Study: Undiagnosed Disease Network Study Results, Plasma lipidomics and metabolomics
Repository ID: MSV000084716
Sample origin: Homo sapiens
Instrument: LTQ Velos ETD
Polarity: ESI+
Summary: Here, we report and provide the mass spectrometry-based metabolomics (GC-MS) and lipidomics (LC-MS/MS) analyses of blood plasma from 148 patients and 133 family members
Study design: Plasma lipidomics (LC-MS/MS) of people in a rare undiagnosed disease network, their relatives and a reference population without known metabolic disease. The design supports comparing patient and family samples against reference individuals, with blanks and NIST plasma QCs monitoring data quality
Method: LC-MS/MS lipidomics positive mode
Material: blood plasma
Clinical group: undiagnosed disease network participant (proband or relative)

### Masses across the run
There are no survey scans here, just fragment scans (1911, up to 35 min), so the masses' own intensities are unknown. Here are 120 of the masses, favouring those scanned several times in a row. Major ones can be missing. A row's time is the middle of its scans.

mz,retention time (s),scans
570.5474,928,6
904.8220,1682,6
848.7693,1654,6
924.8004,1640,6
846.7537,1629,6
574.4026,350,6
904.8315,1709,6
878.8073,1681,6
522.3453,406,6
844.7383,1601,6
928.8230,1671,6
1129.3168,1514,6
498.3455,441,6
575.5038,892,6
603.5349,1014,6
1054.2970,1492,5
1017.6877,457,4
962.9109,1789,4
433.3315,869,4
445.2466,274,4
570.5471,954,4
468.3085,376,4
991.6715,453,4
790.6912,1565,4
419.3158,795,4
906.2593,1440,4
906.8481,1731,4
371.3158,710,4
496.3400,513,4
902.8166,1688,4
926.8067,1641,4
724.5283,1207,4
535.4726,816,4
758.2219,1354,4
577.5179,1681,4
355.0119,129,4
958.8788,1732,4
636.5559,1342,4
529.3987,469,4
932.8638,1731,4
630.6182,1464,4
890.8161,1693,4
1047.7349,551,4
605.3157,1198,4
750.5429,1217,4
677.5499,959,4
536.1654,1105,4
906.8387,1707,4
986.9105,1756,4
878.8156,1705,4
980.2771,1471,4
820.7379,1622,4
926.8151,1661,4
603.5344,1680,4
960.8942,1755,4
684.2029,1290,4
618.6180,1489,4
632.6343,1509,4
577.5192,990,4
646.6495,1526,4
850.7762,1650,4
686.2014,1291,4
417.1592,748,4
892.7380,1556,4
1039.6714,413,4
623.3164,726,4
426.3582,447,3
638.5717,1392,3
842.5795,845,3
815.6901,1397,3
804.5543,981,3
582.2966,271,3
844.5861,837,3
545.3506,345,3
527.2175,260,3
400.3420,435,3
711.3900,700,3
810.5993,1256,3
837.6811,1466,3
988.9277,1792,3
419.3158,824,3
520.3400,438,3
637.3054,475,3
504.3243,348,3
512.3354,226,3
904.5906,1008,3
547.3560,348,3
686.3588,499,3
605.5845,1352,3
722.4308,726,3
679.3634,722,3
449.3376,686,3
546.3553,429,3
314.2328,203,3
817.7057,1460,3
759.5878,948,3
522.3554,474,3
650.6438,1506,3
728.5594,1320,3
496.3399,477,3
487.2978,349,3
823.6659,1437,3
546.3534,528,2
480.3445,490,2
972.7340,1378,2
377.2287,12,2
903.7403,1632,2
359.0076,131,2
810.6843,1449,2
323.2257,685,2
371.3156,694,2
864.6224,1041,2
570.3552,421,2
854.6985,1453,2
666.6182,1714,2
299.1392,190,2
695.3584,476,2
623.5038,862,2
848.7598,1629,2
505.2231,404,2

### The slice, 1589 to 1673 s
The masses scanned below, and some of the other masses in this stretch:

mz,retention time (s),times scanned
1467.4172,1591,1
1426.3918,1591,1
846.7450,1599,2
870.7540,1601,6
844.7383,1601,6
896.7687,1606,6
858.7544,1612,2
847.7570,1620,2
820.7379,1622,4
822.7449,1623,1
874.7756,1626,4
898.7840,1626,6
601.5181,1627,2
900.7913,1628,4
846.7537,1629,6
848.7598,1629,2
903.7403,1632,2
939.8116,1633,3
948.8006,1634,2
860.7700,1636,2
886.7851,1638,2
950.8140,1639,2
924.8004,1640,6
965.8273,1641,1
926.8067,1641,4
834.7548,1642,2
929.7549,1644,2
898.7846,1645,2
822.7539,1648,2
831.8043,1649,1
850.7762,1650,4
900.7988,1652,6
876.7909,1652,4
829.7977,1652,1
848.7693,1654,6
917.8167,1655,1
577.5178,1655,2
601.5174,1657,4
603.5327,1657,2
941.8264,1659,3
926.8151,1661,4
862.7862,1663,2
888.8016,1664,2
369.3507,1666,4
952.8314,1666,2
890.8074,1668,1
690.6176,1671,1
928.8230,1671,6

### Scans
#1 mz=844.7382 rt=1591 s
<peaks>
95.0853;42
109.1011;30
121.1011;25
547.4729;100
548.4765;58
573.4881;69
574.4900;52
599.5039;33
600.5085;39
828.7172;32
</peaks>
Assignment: Lipid: TG 50:4 (C53H94O6, [M+NH4]+).
Peaks: 95.0853: C7H11+; 109.1011: C8H13+; 121.1011: C9H13+; 547.4729: C35H63O4+; 573.4881: C37H65O4+; 599.5039: C39H67O4+; 828.7172: C53H96O6+•

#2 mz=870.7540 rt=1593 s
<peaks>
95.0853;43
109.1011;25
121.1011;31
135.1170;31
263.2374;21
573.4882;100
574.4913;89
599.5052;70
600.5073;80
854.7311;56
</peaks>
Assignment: triacylglycerol; TG 52:5; C55H96O6; [M+NH4]+. Sum composition; the individual chains are not resolved.
Peaks: 95.0853: C7H11+; 109.1011: C8H13+; 121.1011: C9H13+; 135.1170: C10H15+; 263.2374: C18H31O+; 573.4882: C37H65O4+; 599.5052: C39H67O4+

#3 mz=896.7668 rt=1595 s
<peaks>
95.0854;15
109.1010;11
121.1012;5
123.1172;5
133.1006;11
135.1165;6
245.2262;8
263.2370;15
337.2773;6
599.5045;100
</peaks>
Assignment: Lipid: TG 54:6 (C57H98O6, [M+NH4]+).
Peaks: 95.0854: C7H11+; 109.1010: C8H13+; 121.1012: C9H13+; 123.1172: C9H15+; 133.1006: C10H13+; 135.1165: C10H15+; 245.2262: C18H29+; 263.2370: C18H31O+; 599.5045: C39H67O4+

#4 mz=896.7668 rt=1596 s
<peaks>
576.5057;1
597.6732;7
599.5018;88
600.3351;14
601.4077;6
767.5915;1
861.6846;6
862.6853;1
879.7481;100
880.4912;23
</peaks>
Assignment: Lipid: TG 54:6 (C57H98O6, [M+NH4]+).
Peaks: 599.5018: C39H67O4+

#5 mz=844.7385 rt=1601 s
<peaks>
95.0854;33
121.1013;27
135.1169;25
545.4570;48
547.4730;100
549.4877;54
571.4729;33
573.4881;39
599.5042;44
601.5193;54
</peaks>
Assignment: triacylglycerol; TG 50:4; C53H94O6; [M+NH4]+. Sum composition; the individual chains are not resolved.
Peaks: 95.0854: C7H11+; 121.1013: C9H13+; 135.1169: C10H15+; 545.4570: C35H61O4+; 547.4730: C35H63O4+; 549.4877: C35H65O4+; 571.4729: C37H63O4+; 573.4881: C37H65O4+; 599.5042: C39H67O4+; 601.5193: C39H69O4+

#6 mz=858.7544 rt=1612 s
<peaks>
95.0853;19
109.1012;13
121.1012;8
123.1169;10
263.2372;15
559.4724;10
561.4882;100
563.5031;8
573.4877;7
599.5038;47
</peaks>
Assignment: Level 3: TG 51:4 | C54H96O6 | [M+NH4]+.
Peaks: 95.0853: C7H11+; 109.1012: C8H13+; 121.1012: C9H13+; 123.1169: C9H15+; 263.2372: C18H31O+; 559.4724: C36H63O4+; 561.4882: C36H65O4+; 563.5031: C36H67O4+; 573.4877: C37H65O4+; 599.5038: C39H67O4+

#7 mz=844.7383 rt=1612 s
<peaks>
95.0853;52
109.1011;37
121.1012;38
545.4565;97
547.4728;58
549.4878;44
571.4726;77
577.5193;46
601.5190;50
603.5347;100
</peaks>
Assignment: Level 3: TG 50:4 | C53H94O6 | [M+NH4]+.
Peaks: 95.0853: C7H11+; 109.1011: C8H13+; 121.1012: C9H13+; 545.4565: C35H61O4+; 547.4728: C35H63O4+; 549.4878: C35H65O4+; 571.4726: C37H63O4+; 577.5193: C37H69O4+; 601.5190: C39H69O4+; 603.5347: C39H71O4+

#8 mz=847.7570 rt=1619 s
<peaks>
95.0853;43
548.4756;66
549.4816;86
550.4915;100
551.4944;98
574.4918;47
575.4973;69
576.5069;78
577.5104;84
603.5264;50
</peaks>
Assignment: The ion is C53H100NO6+. The selected precursor is its M+1 isotope peak.

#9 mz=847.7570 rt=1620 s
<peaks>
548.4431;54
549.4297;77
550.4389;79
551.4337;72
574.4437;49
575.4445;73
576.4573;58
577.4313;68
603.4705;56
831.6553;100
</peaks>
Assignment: Best ion formula, uncertain: C53H100NO6+. The selected precursor is its M+1 isotope peak.

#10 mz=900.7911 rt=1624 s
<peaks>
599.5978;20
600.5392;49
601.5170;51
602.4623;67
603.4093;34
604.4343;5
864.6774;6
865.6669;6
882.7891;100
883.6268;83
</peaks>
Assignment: Best ion formula, uncertain: C57H104NO6+. The selected precursor is its M+2 isotope peak.

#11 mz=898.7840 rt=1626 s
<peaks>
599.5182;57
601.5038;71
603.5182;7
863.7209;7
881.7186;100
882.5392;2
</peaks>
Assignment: The ion is C57H104NO6+. A better scan would help confirm this. Much of the strong signal is not assigned to this ion.

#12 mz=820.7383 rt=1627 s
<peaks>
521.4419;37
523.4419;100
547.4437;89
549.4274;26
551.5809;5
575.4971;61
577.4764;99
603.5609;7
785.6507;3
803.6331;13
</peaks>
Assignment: The ion is C51H98NO6+. A better scan would help confirm this. Much of the strong signal is not assigned to this ion.

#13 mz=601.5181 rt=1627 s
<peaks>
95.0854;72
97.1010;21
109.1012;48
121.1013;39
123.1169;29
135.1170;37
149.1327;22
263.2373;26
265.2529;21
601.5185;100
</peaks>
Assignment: Best ion formula, uncertain: C39H69O4+.
Peaks: 95.0854: C7H11+; 97.1010: C7H13+; 109.1012: C8H13+; 121.1013: C9H13+; 123.1169: C9H15+; 135.1170: C10H15+; 149.1327: C11H17+; 263.2373: C18H31O+; 265.2529: C18H33O+; 601.5185: C39H69O4+ precursor

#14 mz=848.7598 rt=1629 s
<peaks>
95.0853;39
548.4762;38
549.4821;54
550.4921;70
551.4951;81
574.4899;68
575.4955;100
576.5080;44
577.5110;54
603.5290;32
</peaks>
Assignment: The ion is C53H100NO6+. The selected precursor is its M+2 isotope peak.

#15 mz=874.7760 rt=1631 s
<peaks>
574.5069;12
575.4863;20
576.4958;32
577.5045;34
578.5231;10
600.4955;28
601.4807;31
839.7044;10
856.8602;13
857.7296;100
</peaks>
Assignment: The ion is C55H102NO6+. The selected precursor is its M+2 isotope peak.

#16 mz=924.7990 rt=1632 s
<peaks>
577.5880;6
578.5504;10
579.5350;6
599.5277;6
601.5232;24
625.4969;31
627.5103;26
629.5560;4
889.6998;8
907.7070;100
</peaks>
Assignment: The ion is C59H106NO6+. Much of the strong signal is not assigned to this ion.

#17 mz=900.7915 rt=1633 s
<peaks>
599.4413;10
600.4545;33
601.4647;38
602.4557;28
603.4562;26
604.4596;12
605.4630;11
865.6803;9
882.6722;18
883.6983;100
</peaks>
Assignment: Best ion formula, uncertain: C57H104NO6+. The selected precursor is its M+2 isotope peak.

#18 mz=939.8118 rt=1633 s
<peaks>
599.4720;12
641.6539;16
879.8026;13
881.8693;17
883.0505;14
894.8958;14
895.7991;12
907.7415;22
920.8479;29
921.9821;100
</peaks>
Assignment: Best ion formula, uncertain: C59H107N2O6+. Another ion of the same compound would help confirm this.

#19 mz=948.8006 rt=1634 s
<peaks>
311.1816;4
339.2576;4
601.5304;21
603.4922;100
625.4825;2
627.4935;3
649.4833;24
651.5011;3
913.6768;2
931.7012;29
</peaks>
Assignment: The ion is C61H106NO6+. A better scan would help confirm this.

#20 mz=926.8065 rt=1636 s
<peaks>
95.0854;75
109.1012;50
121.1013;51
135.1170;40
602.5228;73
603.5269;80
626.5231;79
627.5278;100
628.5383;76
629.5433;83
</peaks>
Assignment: Best ion formula, uncertain: C59H106NO6+. The selected precursor is its M+2 isotope peak.

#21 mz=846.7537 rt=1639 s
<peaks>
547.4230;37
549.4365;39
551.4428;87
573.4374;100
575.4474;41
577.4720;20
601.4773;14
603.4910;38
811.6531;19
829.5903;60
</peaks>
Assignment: The ion is C53H100NO6+. A better scan would help confirm this. Much of the strong signal is not assigned to this ion.

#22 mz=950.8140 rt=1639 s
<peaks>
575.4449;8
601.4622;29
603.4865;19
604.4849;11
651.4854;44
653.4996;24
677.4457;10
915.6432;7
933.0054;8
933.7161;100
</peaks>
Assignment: The ion is C61H108NO6+. A better scan would help confirm this. Much of the strong signal is not assigned to this ion.

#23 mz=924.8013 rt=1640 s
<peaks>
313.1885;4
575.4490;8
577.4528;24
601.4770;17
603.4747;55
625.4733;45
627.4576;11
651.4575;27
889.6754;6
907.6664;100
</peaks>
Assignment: The ion is C59H106NO6+. A better scan would help confirm this. Much of the strong signal is not assigned to this ion.

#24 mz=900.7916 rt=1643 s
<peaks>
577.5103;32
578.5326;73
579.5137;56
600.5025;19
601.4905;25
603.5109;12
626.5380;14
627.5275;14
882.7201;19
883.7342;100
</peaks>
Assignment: The ion is C57H104NO6+. The selected precursor is its M+2 isotope peak.

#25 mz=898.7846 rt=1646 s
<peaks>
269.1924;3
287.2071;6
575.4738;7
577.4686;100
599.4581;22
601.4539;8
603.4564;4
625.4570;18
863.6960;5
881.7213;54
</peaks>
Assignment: Best ion formula, uncertain: C57H104NO6+.
Peaks: 577.4686: C35H63NO5+•

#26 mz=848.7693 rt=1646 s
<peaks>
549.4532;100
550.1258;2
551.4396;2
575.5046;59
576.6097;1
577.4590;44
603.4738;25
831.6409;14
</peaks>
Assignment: Best ion formula, uncertain: C53H102NO6+.
Peaks: 549.4532: C34H61O5+; 575.5046: C37H67O4+

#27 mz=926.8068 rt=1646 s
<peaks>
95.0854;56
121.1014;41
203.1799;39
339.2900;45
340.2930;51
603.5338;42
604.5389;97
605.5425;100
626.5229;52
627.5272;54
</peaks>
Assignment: The ion is C59H106NO6+. Class: Glycerolipids. The selected precursor is its M+2 isotope peak.

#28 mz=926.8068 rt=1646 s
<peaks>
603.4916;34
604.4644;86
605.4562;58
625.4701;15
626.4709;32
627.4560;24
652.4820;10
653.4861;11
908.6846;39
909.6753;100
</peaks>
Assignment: The ion is C59H106NO6+. The selected precursor is its M+2 isotope peak.

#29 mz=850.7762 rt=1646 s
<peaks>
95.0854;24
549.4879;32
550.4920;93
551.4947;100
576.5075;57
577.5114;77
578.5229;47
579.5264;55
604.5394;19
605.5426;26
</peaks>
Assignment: The ion is C53H102NO6+. The selected precursor is its M+2 isotope peak.

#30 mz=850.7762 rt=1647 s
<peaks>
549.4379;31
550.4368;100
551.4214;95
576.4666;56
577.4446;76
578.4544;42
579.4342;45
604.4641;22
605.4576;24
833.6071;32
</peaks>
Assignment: Best ion formula, uncertain: C53H102NO6+. The selected precursor is its M+2 isotope peak.

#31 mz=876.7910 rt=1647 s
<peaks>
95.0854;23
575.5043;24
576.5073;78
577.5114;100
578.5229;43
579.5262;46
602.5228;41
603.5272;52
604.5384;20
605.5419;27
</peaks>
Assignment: Best ion formula, uncertain: C55H104NO6+. The selected precursor is its M+2 isotope peak.

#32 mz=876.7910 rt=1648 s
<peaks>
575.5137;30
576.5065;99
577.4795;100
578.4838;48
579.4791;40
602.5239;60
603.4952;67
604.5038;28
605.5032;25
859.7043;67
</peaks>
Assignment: Best ion formula, uncertain: C55H104NO6+. The selected precursor is its M+2 isotope peak.

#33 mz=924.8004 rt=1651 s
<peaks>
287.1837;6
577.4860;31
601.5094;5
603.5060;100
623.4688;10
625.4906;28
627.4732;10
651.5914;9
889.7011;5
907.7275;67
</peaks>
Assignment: Best ion formula, uncertain: C59H106NO6+. Much of the strong signal is not assigned to this ion.

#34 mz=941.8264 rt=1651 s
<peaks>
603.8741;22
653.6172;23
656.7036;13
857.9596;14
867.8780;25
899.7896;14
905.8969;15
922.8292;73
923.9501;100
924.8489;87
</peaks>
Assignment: Best ion formula, uncertain: C59H109N2O6+. Another ion of the same compound would help confirm this.

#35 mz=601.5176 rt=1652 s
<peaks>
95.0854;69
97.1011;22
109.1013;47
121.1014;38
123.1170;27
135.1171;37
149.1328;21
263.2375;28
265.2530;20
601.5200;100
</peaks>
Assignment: Likely formula C39H70O5 ([M+H-H2O]+, ion C39H69O4+).
Peaks: 95.0854: C7H11+; 97.1011: C7H13+; 109.1013: C8H13+; 121.1014: C9H13+; 123.1170: C9H15+; 135.1171: C10H15+; 149.1328: C11H17+; 263.2375: C18H31O+; 265.2530: C18H33O+; 601.5200: C39H69O4+ precursor

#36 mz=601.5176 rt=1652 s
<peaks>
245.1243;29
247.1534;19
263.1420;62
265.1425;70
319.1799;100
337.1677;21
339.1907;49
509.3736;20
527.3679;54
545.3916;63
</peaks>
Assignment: Best ion formula, uncertain: C39H69O4+. A better scan would help confirm this. Much of the strong signal is not assigned to this ion.

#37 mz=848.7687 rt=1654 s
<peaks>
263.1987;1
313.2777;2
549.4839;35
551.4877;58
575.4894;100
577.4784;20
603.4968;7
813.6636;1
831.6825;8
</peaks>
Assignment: Best ion formula, uncertain: C53H102NO6+. A better scan would help confirm this.

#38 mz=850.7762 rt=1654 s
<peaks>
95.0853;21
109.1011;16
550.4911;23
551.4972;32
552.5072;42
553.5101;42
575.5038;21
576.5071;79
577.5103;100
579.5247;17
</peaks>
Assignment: The ion is C53H102NO6+. The selected precursor is its M+2 isotope peak.

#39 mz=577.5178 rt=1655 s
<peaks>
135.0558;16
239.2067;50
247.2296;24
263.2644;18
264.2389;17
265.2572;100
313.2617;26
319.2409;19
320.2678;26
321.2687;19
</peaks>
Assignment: The ion is C37H69O4+. A better scan would help confirm this. Much of the strong signal is not assigned to this ion.

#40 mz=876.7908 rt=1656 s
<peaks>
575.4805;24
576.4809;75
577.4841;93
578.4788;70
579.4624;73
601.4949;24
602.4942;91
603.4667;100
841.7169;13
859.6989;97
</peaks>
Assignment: Best ion formula, uncertain: C55H104NO6+. The selected precursor is its M+2 isotope peak.

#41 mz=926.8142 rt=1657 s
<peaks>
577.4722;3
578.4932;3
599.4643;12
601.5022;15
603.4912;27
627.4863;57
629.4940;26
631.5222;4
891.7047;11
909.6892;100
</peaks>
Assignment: Best ion formula, uncertain: C59H108NO6+. A better scan would help confirm this. Much of the strong signal is not assigned to this ion.

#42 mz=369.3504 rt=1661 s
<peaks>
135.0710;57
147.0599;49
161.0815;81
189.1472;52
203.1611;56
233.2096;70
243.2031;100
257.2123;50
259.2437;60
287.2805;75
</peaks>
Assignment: The ion is C27H45+. A better scan would help confirm this. Much of the strong signal is not assigned to this ion.

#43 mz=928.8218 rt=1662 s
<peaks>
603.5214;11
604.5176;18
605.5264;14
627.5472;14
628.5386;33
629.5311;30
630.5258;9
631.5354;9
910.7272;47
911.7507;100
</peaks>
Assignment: The ion is C59H108NO6+. The selected precursor is its M+2 isotope peak.

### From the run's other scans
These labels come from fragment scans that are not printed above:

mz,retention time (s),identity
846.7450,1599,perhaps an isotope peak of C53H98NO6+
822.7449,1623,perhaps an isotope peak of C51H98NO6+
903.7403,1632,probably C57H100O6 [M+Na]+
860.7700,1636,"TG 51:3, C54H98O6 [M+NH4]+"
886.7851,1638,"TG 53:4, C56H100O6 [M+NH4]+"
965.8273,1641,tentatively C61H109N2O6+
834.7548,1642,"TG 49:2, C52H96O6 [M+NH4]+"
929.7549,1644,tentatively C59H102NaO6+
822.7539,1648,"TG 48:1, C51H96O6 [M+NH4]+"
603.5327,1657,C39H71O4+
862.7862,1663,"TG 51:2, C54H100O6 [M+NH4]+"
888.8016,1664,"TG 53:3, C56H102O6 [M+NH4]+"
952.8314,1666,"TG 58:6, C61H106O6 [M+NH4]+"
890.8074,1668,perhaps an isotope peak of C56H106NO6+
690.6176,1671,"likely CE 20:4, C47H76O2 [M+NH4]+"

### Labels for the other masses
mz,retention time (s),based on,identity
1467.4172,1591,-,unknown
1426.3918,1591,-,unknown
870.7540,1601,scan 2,"TG 52:5, C55H96O6 [M+NH4]+"
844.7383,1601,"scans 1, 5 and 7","TG 50:4, C53H94O6 [M+NH4]+"
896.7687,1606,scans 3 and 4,"TG 54:6, C57H98O6 [M+NH4]+"
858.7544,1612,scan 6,"TG 51:4, C54H96O6 [M+NH4]+"
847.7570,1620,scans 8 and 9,perhaps an isotope peak of C53H100NO6+
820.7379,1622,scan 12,probably C51H98NO6+ (the spectrum may be mixed)
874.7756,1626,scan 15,perhaps an isotope peak of C55H102NO6+
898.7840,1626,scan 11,probably C57H104NO6+ (the spectrum may be mixed)
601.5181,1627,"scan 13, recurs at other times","tentatively C39H69O4+ (perhaps background, or a peak's tail)"
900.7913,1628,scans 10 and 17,perhaps an isotope peak of C57H104NO6+
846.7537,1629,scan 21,probably C53H100NO6+ (the spectrum may be mixed)
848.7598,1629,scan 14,perhaps an isotope peak of C53H100NO6+
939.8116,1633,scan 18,tentatively C59H107N2O6+
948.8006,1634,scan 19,probably C61H106NO6+
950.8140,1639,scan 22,probably C61H108NO6+ (the spectrum may be mixed)
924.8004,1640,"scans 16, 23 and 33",probably C59H106NO6+ (the spectrum may be mixed)
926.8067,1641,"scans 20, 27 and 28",perhaps an isotope peak of C59H106NO6+
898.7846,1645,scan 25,tentatively C57H104NO6+
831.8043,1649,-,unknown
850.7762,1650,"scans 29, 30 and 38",perhaps an isotope peak of C53H102NO6+
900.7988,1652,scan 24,perhaps an isotope peak of C57H104NO6+
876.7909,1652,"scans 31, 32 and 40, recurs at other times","perhaps an isotope peak of C55H104NO6+ (perhaps background, or a peak's tail)"
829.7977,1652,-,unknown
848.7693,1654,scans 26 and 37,tentatively C53H102NO6+
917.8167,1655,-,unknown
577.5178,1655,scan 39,probably C37H69O4+ (the spectrum may be mixed)
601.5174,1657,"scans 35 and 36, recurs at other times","probably C39H70O5 [M+H-H2O]+ (perhaps background, or a peak's tail)"
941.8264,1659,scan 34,tentatively C59H109N2O6+
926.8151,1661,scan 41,tentatively C59H108NO6+ (the spectrum may be mixed)
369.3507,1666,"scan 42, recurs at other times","probably C27H45+ (the spectrum may be mixed) (perhaps background, or a peak's tail)"
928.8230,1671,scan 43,perhaps an isotope peak of C59H108NO6+